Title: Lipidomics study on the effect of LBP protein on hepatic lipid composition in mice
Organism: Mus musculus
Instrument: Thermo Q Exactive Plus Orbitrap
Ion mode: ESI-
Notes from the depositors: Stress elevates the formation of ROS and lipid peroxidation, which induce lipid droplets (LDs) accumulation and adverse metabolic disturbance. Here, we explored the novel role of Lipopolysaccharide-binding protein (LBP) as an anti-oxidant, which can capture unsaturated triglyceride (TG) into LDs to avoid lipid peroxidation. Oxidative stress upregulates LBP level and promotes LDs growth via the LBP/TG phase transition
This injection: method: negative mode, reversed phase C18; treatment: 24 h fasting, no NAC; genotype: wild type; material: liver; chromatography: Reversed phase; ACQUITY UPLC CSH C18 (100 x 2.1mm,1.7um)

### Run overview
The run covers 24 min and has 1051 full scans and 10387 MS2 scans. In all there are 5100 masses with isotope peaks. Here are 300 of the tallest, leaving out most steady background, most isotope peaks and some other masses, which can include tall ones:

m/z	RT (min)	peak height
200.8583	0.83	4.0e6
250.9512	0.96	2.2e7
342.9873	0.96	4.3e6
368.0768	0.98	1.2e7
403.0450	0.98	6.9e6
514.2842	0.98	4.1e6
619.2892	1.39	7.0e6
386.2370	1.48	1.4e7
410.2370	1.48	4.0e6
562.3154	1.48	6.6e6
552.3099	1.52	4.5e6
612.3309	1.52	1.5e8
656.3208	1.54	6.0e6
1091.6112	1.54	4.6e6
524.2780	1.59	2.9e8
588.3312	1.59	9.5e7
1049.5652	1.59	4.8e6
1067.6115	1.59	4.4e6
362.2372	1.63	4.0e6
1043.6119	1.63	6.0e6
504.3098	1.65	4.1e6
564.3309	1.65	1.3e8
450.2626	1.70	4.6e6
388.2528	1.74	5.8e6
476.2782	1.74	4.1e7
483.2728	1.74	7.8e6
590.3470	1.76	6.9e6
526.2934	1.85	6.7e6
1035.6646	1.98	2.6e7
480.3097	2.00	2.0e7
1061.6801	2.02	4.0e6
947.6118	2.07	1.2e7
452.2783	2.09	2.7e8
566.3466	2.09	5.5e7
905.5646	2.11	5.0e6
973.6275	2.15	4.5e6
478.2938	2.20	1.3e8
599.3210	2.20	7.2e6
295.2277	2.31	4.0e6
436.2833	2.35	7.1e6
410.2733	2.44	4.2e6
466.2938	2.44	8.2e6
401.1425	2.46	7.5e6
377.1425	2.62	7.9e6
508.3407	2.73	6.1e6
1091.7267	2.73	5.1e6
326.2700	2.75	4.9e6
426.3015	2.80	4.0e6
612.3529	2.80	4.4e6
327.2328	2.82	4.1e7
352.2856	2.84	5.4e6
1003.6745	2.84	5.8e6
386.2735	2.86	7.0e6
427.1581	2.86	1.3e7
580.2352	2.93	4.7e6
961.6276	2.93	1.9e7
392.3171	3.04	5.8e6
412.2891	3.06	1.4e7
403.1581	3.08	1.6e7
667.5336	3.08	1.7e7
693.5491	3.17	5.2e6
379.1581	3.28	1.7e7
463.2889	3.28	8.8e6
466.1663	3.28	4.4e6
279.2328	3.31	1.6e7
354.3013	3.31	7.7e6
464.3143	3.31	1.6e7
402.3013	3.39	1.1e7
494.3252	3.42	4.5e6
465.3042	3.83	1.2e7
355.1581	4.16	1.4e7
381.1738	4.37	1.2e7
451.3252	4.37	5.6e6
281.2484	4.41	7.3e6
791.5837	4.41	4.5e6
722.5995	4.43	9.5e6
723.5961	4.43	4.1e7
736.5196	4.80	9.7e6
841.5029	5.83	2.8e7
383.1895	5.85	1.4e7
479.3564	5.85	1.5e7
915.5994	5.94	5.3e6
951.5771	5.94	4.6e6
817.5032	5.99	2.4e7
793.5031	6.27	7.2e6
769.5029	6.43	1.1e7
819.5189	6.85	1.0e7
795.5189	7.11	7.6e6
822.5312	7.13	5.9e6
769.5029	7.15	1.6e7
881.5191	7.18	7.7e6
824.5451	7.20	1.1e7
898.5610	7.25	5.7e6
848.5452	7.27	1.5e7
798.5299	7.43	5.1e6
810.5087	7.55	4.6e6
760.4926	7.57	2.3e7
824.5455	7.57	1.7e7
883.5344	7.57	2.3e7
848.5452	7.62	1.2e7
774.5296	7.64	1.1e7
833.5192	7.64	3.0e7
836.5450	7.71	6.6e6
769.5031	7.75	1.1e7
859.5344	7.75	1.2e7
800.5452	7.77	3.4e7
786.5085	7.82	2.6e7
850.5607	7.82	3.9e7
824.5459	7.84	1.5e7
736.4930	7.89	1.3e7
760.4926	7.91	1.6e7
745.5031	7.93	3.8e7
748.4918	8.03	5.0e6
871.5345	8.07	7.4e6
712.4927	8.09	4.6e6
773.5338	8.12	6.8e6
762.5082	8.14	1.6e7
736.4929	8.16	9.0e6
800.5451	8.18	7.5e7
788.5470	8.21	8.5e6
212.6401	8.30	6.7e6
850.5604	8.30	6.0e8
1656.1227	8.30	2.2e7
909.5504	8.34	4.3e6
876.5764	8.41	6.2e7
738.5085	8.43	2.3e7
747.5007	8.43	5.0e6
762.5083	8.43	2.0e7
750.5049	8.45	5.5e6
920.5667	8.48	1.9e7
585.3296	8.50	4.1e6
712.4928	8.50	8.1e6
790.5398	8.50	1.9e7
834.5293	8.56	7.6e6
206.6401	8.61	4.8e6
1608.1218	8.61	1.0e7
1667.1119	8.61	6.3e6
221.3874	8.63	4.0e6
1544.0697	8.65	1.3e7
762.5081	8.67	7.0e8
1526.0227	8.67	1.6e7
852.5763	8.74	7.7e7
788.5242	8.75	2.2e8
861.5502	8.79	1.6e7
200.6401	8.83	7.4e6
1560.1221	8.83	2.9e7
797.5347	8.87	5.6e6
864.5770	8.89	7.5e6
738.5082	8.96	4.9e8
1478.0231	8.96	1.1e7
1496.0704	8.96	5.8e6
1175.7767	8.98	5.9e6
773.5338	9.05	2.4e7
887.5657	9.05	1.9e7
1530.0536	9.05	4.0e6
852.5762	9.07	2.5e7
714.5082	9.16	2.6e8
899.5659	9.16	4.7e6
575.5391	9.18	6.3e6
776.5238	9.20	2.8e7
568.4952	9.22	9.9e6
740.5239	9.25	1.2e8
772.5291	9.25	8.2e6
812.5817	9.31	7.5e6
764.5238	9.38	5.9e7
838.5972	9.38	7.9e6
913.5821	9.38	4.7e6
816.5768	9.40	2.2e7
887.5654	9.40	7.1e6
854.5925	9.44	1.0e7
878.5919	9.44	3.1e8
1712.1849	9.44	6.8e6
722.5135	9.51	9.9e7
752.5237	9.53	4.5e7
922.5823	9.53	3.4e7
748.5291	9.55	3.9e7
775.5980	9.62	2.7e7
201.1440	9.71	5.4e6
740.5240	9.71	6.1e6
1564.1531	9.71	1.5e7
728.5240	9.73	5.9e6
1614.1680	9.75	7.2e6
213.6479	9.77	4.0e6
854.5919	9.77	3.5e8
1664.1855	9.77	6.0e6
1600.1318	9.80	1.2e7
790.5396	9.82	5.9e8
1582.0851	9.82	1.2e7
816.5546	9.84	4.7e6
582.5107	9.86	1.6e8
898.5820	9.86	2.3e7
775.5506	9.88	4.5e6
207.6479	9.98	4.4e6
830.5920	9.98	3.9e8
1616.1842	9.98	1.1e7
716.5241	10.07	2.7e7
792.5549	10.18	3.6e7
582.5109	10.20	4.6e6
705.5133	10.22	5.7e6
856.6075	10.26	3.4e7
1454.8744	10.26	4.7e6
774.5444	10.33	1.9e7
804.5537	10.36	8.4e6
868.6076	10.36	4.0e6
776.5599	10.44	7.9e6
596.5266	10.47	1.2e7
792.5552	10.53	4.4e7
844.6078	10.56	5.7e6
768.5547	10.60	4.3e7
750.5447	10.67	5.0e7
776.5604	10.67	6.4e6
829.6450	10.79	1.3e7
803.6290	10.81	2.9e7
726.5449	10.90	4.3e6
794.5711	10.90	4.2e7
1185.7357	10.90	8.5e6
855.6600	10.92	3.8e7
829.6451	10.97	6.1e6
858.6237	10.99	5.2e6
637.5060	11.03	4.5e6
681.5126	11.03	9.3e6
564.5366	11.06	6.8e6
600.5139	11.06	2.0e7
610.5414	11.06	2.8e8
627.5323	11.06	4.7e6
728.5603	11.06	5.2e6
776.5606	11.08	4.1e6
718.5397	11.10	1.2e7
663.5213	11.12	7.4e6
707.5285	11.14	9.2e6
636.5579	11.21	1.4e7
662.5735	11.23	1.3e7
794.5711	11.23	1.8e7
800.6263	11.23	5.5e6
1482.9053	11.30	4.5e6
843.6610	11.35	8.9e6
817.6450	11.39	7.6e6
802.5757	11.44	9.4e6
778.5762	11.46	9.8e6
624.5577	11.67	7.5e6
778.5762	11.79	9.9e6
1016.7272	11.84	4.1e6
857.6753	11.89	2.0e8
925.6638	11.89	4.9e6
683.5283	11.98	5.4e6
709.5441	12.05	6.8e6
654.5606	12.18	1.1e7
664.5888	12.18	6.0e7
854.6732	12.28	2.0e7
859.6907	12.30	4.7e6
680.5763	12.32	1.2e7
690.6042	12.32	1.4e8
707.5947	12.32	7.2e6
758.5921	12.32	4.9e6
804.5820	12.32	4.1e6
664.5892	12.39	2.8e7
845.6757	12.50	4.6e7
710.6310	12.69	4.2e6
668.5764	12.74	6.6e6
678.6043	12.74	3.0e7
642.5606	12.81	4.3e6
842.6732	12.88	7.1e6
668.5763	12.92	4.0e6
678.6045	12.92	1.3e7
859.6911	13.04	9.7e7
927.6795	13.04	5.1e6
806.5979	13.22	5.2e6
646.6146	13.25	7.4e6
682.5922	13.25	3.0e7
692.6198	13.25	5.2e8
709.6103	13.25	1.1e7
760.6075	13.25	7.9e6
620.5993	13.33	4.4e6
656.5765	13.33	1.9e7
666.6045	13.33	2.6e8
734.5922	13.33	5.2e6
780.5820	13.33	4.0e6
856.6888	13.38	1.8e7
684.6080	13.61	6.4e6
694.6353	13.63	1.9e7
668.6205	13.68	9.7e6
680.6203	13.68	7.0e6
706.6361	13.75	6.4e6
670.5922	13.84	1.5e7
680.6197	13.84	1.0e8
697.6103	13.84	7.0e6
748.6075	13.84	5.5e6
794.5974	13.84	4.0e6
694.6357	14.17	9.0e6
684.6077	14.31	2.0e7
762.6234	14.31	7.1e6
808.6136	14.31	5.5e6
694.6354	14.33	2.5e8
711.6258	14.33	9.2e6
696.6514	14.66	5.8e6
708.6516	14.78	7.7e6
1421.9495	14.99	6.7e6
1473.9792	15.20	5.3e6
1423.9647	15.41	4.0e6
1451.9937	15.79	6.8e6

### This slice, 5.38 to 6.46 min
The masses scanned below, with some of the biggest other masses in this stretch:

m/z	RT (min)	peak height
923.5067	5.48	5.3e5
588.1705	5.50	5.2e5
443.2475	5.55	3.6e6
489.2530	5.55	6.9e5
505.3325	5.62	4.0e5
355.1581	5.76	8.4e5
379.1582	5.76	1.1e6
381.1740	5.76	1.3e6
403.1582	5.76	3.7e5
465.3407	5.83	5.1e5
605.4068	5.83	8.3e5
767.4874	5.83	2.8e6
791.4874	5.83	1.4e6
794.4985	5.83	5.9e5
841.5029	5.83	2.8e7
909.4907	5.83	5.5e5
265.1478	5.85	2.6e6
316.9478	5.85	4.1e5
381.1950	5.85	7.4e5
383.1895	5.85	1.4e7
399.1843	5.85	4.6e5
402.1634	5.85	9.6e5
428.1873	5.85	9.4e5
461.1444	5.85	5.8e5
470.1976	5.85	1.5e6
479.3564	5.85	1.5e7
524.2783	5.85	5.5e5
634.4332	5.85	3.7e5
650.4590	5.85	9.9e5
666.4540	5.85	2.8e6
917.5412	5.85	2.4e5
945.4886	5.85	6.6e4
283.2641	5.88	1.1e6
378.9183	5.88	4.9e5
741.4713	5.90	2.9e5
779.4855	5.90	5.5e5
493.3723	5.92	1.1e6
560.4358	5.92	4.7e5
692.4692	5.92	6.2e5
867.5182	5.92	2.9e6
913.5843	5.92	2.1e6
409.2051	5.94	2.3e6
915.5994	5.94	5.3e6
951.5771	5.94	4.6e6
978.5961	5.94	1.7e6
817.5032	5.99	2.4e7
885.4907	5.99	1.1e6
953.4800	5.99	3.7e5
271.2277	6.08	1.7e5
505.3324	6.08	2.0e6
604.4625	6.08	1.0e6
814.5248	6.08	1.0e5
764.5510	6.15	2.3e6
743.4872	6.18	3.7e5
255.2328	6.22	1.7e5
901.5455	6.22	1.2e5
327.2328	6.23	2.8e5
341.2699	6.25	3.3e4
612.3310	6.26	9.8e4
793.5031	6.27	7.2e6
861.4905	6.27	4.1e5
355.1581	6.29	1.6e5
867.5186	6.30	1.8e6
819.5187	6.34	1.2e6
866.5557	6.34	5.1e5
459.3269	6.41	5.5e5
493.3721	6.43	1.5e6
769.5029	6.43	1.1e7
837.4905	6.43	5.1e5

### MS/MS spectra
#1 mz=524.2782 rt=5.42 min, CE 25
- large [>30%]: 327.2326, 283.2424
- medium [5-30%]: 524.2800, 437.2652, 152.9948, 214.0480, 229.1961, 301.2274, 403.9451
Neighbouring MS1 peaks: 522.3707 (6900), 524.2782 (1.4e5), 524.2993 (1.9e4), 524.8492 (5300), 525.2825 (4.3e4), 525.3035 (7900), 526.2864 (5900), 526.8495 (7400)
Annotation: Level 3: LPE 22:6 | C27H44NO7P | [M-H]-.
Fragment ions: 524.2800 = C27H43NO7P- (precursor); 327.2326 = C22H31O2-; 283.2424 = C21H31-; 229.1961 = C17H25-; 214.0480 = C5H13NO6P-; 152.9948 = C3H6O5P-

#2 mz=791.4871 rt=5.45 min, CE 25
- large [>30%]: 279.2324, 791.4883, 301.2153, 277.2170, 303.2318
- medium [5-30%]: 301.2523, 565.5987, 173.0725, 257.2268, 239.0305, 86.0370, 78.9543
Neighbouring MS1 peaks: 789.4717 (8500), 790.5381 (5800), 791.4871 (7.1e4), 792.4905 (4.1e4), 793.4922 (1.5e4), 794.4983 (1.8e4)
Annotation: Likely formula C44H73O10P ([M-H]-, ion C44H72O10P-). (p = 0.97).
Fragment ions: 791.4883 = C44H72O10P- (precursor); 303.2318 = C20H31O2-; 279.2324 = C18H31O2-; 277.2170 = C18H29O2-; 257.2268 = C19H29-

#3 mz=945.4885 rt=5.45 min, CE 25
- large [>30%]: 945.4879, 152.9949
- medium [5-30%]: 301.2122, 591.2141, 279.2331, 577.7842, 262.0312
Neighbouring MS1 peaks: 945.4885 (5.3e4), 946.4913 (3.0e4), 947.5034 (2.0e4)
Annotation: DLCL 36:4, CCCCCC=CC=CCCCCCCCCC(=O)OCC(O)COP(=O)(O)OCC(O)COP(=O)(O)OCC(O)COC(=O)CCCCCCCCC=CC=CCCCCC or a close isomer (C45H82O15P2, [M+Na-2H]-). (p = 0.91). Class: Glycerophospholipids. This ion alone may not settle the call.
Fragment ions: 945.4879 = C45H80NaO15P2- (precursor); 591.2141 = C26H41O11P2-; 279.2331 = C18H31O2-

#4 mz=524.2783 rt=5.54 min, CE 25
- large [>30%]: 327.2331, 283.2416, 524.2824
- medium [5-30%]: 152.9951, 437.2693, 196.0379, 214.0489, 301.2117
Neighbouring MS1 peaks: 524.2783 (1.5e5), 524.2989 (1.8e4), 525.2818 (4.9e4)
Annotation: lysophosphatidylethanolamine; LPE 22:6; C27H44NO7P; [M-H]-.
Fragment ions: 524.2824 = C27H43NO7P- (precursor); 437.2693 = C24H40NO4P-•; 327.2331 = C22H31O2-; 214.0489 = C5H13NO6P-; 196.0379 = C5H11NO5P-; 152.9951 = C3H6O5P-

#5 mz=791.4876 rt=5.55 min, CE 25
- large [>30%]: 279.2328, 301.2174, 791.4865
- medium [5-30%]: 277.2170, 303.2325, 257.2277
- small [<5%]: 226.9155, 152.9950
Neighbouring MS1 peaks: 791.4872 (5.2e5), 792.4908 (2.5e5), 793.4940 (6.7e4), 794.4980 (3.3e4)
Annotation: [M-H]- of PG 18:2_20:5, C44H73O10P (rule-based lipid annotation).
Fragment ions: 791.4865 = C44H72O10P- (precursor); 303.2325 = C20H31O2-; 301.2174 = C20H29O2-; 279.2328 = C18H31O2-; 277.2170 = C18H29O2-; 257.2277 = C19H29-

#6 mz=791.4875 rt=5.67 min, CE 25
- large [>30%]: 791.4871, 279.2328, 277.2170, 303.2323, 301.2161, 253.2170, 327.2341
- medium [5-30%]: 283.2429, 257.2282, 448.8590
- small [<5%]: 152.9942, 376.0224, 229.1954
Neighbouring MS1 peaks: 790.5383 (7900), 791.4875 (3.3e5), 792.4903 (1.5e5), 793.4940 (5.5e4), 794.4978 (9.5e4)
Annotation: Likely formula C44H73O10P ([M-H]-, ion C44H72O10P-). (p = 0.94).
Fragment ions: 791.4871 = C44H72O10P- (precursor); 303.2323 = C20H31O2-; 301.2161 = C20H29O2-; 283.2429 = C21H31-; 279.2328 = C18H31O2-; 277.2170 = C18H29O2-; 257.2282 = C19H29-; 253.2170 = C16H29O2-; 229.1954 = C17H25-

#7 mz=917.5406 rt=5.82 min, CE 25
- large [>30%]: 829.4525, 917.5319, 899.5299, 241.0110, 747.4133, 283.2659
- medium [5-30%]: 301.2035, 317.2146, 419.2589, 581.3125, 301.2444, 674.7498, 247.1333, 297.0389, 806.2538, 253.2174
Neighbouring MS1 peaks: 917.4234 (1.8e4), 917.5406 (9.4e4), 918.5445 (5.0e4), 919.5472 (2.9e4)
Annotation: Mass differences fit H2O to 899.5299. No confident formula. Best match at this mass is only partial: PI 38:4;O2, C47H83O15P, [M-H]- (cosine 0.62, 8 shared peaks).

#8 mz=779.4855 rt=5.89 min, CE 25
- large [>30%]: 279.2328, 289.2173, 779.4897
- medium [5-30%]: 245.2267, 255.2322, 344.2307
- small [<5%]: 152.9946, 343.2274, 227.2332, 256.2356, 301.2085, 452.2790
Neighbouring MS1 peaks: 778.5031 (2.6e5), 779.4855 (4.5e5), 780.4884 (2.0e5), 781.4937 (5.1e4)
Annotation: Lipid: PG 18:2_19:4 (C43H73O10P, [M-H]-).
Fragment ions: 779.4897 = C43H72O10P- (precursor); 289.2173 = C19H29O2-; 279.2328 = C18H31O2-; 255.2322 = C16H31O2-; 245.2267 = C18H29-

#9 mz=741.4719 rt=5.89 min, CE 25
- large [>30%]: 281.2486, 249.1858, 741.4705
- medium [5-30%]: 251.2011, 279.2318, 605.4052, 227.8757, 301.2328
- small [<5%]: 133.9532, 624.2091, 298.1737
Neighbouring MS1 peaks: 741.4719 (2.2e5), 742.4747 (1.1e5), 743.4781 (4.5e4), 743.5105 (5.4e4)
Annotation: Likely formula C40H71O10P ([M-H]-, ion C40H70O10P-). (p = 1.00). Class: Glycerophospholipids.
Fragment ions: 741.4705 = C40H70O10P- (precursor); 281.2486 = C18H33O2-; 279.2318 = C18H31O2-; 251.2011 = C16H27O2-; 249.1858 = C16H25O2-

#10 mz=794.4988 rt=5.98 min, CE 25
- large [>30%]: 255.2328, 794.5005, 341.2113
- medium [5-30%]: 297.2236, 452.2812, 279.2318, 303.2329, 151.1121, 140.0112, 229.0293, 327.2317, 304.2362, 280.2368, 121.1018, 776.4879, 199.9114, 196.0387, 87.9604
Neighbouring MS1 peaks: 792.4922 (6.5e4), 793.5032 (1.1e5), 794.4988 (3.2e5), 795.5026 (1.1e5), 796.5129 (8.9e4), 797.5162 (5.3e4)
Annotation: The ion is C43H73NO10P-. (p = 1.00).
Fragment ions: 794.5005 = C43H73NO10P- (precursor); 776.4879 = C43H71NO9P-; 452.2812 = C28H38NO4-; 341.2113 = C22H29O3-; 303.2329 = C20H31O2-; 279.2318 = C18H31O2-; 255.2328 = C16H31O2-; 196.0387 = C5H11NO5P-; 151.1121 = C10H15O-; 140.0112 = C2H7NO4P-; 121.1018 = C9H13-

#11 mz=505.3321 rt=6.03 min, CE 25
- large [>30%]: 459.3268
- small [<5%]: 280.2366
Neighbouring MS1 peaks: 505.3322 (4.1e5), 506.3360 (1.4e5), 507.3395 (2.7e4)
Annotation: The ion is C33H45O4-. (p = 0.98).
Fragment ions: 459.3268 = C32H43O2-

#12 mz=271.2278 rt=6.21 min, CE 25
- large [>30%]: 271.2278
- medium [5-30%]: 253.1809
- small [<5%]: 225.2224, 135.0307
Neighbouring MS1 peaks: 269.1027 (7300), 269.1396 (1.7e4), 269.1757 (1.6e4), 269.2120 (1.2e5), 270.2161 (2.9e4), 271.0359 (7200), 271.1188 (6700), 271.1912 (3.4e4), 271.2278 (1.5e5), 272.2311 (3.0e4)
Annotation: The ion is C16H31O3-.

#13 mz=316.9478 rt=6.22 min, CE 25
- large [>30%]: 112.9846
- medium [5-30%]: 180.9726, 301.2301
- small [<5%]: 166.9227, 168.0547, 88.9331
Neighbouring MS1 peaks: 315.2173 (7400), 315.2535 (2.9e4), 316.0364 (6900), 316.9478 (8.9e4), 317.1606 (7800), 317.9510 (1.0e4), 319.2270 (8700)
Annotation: Reads as inorganic or metal-containing ion. (p = 0.65)

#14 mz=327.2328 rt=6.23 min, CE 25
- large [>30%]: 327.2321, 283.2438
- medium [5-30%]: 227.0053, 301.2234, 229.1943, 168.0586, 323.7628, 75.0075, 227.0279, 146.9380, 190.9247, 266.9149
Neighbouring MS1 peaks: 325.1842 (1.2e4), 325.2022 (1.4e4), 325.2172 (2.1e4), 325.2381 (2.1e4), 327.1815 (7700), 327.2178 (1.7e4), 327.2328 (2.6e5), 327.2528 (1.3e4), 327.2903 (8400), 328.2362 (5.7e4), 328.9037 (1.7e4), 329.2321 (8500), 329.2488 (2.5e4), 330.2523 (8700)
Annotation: Best ion formula, uncertain: C22H31O2-. May be an in-source fragment.

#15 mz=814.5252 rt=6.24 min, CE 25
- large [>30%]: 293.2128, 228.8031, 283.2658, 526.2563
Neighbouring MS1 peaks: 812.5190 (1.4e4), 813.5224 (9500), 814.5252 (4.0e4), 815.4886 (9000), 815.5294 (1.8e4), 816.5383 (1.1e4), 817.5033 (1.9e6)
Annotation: Tentatively the lipid PC 34:4;O (C42H76NO9P, [M+HCOO]-).

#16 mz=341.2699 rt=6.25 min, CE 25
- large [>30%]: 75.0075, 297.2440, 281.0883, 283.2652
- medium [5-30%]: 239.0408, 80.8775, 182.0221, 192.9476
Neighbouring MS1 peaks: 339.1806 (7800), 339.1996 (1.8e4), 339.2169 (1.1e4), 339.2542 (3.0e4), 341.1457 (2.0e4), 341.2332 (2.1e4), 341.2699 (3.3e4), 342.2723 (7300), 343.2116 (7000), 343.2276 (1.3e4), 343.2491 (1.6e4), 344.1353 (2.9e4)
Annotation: Best ion formula, uncertain: C20H37O4-. This ion alone may not settle the call. The spectrum may be mixed.

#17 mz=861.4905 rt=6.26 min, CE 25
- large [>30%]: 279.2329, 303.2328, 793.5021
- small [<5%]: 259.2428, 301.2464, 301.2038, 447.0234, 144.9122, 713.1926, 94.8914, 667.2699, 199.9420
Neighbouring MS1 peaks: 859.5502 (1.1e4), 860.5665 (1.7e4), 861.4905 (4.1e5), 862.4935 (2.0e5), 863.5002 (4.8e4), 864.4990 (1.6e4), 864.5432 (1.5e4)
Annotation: Best ion formula, uncertain: C45H75NaO12P-.
Fragment ions: 793.5021 = C44H74O10P-; 303.2328 = C20H31O2-; 279.2329 = C18H31O2-; 259.2428 = C19H31-

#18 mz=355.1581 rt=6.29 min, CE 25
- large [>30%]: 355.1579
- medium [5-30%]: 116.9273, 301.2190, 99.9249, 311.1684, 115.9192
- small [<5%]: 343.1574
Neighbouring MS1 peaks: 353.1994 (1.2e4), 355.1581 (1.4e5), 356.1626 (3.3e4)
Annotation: Likely iron adduct ion: FeC17H31O4-. (p = 0.54)

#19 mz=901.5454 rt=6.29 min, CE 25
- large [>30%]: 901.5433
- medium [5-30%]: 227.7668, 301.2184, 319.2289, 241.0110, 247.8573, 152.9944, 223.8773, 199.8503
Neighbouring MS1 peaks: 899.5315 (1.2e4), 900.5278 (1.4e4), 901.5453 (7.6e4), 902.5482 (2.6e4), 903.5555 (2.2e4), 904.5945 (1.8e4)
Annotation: Best ion formula, uncertain: C47H82O14P-.

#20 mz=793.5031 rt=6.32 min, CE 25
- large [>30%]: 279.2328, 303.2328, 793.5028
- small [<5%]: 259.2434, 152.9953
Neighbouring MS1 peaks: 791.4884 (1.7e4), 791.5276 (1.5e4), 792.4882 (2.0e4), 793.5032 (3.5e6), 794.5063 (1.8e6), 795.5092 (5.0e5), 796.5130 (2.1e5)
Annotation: phosphatidylglycerol (or its isomer BMP); PG 18:2_20:4; C44H75O10P; [M-H]-.
Fragment ions: 793.5028 = C44H74O10P- (precursor); 303.2328 = C20H31O2-; 279.2328 = C18H31O2-; 259.2434 = C19H31-

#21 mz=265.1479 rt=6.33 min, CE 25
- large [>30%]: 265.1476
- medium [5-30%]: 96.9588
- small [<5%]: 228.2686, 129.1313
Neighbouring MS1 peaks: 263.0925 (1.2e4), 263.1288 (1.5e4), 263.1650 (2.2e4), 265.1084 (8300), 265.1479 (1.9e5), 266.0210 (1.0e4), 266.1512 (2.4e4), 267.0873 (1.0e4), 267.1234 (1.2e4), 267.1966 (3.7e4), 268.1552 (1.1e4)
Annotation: Best ion formula, uncertain: C12H25O4S-.

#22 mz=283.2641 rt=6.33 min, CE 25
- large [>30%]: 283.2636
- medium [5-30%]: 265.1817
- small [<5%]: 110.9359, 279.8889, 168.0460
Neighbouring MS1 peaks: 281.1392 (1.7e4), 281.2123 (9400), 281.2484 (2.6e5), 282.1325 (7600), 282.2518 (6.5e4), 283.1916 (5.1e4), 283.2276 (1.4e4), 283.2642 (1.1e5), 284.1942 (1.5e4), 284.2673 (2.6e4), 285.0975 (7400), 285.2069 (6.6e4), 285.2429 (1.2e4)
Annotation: Best ion formula, uncertain: C18H35O2-. May be an in-source fragment.

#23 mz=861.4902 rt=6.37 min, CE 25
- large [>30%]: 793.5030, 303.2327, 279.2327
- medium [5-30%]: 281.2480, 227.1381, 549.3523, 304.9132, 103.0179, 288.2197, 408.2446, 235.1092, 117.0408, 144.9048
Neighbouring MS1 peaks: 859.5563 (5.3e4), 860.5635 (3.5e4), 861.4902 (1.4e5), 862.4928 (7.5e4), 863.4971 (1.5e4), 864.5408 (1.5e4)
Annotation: Comes out with scan 20, and together they fit one molecule, C44H75O10P, as [M-H]- there and [M-H+HCOONa]- here. The ion is then C45H75NaO12P-.
Fragment ions: 793.5030 = C44H74O10P-; 549.3523 = C26H55NaO8P-; 303.2327 = C20H31O2-; 281.2480 = C18H33O2-; 279.2327 = C18H31O2-

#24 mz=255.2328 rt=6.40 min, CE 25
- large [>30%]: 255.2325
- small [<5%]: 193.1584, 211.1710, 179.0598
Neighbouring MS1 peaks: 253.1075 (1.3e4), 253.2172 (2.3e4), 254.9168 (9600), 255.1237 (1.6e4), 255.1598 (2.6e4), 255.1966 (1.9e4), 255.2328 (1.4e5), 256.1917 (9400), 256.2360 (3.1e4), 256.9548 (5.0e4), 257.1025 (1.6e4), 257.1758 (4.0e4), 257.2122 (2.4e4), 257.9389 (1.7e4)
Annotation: The ion is C16H31O2-. May be an in-source fragment.

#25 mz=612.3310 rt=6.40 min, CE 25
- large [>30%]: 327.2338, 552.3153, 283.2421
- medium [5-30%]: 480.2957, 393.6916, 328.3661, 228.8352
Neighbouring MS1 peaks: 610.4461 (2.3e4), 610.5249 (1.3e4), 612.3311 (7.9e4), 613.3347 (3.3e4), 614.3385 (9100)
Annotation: Probably LPC 22:6, C30H50NO7P, as [M+HCOO]-.

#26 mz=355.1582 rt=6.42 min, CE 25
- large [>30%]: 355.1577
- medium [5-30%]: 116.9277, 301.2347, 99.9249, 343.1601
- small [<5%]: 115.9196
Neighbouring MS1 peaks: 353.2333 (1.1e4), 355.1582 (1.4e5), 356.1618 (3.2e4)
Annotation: Likely iron adduct ion: FeC17H31O4-. (p = 0.54)

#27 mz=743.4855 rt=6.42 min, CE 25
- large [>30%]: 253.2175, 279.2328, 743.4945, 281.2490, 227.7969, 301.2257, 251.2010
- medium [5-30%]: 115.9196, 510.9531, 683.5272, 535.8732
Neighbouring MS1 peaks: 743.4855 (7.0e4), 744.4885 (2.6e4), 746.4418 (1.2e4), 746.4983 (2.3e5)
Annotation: Ranked ion formulas (unconfirmed): C42H67N2O9- 0.44. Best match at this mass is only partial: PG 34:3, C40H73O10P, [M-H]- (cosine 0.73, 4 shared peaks).

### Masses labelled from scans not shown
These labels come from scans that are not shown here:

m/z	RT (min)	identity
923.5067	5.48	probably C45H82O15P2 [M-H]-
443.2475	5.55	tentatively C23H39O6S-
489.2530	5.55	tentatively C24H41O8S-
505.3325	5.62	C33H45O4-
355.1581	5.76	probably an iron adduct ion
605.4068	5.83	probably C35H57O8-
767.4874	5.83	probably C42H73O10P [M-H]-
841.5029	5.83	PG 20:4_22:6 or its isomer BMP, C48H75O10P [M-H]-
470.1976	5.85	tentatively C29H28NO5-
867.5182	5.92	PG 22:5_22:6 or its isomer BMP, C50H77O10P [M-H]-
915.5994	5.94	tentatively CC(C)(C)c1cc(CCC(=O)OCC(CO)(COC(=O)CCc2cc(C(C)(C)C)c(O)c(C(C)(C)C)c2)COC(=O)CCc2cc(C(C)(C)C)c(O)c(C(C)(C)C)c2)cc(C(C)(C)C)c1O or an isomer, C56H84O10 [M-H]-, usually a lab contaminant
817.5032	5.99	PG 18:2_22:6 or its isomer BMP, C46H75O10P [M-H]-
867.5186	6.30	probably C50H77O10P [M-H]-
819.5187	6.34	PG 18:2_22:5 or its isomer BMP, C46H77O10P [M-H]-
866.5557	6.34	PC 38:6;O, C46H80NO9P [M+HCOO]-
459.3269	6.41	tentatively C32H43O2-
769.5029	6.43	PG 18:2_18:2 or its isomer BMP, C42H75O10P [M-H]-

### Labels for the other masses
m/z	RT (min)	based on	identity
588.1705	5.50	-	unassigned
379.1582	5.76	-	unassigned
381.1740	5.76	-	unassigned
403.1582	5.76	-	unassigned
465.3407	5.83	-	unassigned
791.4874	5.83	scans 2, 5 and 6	PG 18:2_20:5 or its isomer BMP, C44H73O10P [M-H]-
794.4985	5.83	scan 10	C43H73NO10P-
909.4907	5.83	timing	probably [M-H+HCOONa]- of the molecule that gives 841.5029 (PG 20:4_22:6 or its isomer BMP)
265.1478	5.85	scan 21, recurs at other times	tentatively C12H25O4S- (perhaps background, or a peak's tail)
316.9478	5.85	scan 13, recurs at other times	probably an inorganic or metal-containing ion (perhaps background, or a peak's tail)
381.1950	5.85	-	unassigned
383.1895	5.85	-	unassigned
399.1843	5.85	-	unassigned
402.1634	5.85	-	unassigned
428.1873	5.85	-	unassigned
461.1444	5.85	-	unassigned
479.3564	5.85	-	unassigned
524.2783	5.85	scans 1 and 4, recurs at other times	LPE 22:6, C27H44NO7P [M-H]- (perhaps background, or a peak's tail)
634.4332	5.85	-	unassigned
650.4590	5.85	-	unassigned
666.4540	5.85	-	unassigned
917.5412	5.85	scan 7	unassigned
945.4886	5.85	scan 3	likely DLCL 36:4 or an isomer, C45H82O15P2 [M+Na-2H]-
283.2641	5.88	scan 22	tentatively C18H35O2-
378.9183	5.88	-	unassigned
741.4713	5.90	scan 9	probably C40H71O10P [M-H]-
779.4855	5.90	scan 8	PG 18:2_19:4 or its isomer BMP, C43H73O10P [M-H]-
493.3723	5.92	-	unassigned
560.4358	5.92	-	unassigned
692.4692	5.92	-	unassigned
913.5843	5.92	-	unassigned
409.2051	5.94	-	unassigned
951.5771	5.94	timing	probably [M+Cl]- of the molecule that gives 915.5994 (C56H84O10), usually a lab contaminant
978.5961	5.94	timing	probably [M+NO3]- of the molecule that gives 915.5994 (C56H84O10), usually a lab contaminant
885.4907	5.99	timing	probably [M-H+HCOONa]- of the molecule that gives 817.5032 (PG 18:2_22:6 or its isomer BMP)
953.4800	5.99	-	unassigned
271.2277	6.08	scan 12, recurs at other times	probably C16H31O3- (perhaps background, or a peak's tail)
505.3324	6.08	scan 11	C33H45O4-
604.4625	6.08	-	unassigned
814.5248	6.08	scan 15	tentatively PC 34:4;O, C42H76NO9P [M+HCOO]-
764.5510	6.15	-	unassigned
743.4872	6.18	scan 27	unassigned
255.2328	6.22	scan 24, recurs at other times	probably C16H31O2- (perhaps background, or a peak's tail)
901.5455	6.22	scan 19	tentatively C47H82O14P-
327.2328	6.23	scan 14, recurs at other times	tentatively C22H31O2- (perhaps background, or a peak's tail)
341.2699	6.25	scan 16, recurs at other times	tentatively C20H37O4- (the spectrum may be mixed) (perhaps background, or a peak's tail)
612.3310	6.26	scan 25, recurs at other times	likely LPC 22:6, C30H50NO7P [M+HCOO]- (perhaps background, or a peak's tail)
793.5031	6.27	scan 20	PG 18:2_20:4 or its isomer BMP, C44H75O10P [M-H]-
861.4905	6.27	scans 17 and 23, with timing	probably [M-H+HCOONa]- of the molecule that gives 793.5031 (PG 18:2_20:4 or its isomer BMP)
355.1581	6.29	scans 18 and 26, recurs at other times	probably an iron adduct ion (perhaps background, or a peak's tail)
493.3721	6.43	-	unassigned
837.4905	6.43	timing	probably [M-H+HCOONa]- of the molecule that gives 769.5029 (PG 18:2_18:2 or its isomer BMP)

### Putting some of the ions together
- At 5.83 min, 2 masses probably come from one molecule, PG 20:4_22:6 or its isomer BMP (C48H75O10P): 841.5029 [M-H]- and 909.4907 [M-H+HCOONa]-.
- At 5.94 min, 3 masses probably come from one molecule, tentatively CC(C)(C)c1cc(CCC(=O)OCC(CO)(COC(=O)CCc2cc(C(C)(C)C)c(O)c(C(C)(C)C)c2)COC(=O)CCc2cc(C(C)(C)C)c(O)c(C(C)(C)C)c2)cc(C(C)(C)C)c1O or an isomer (C56H84O10), usually a lab contaminant: 915.5994 [M-H]-, 951.5771 [M+Cl]- and 978.5961 [M+NO3]-.
- At 5.99 min, 2 masses probably come from one molecule, PG 18:2_22:6 or its isomer BMP (C46H75O10P): 817.5032 [M-H]- and 885.4907 [M-H+HCOONa]-.
- At 6.27 min, 2 masses probably come from one molecule, PG 18:2_20:4 or its isomer BMP (C44H75O10P): 793.5031 [M-H]- and 861.4905 [M-H+HCOONa]-.
- At 6.43 min, 2 masses probably come from one molecule, PG 18:2_18:2 or its isomer BMP (C42H75O10P): 769.5029 [M-H]- and 837.4905 [M-H+HCOONa]-.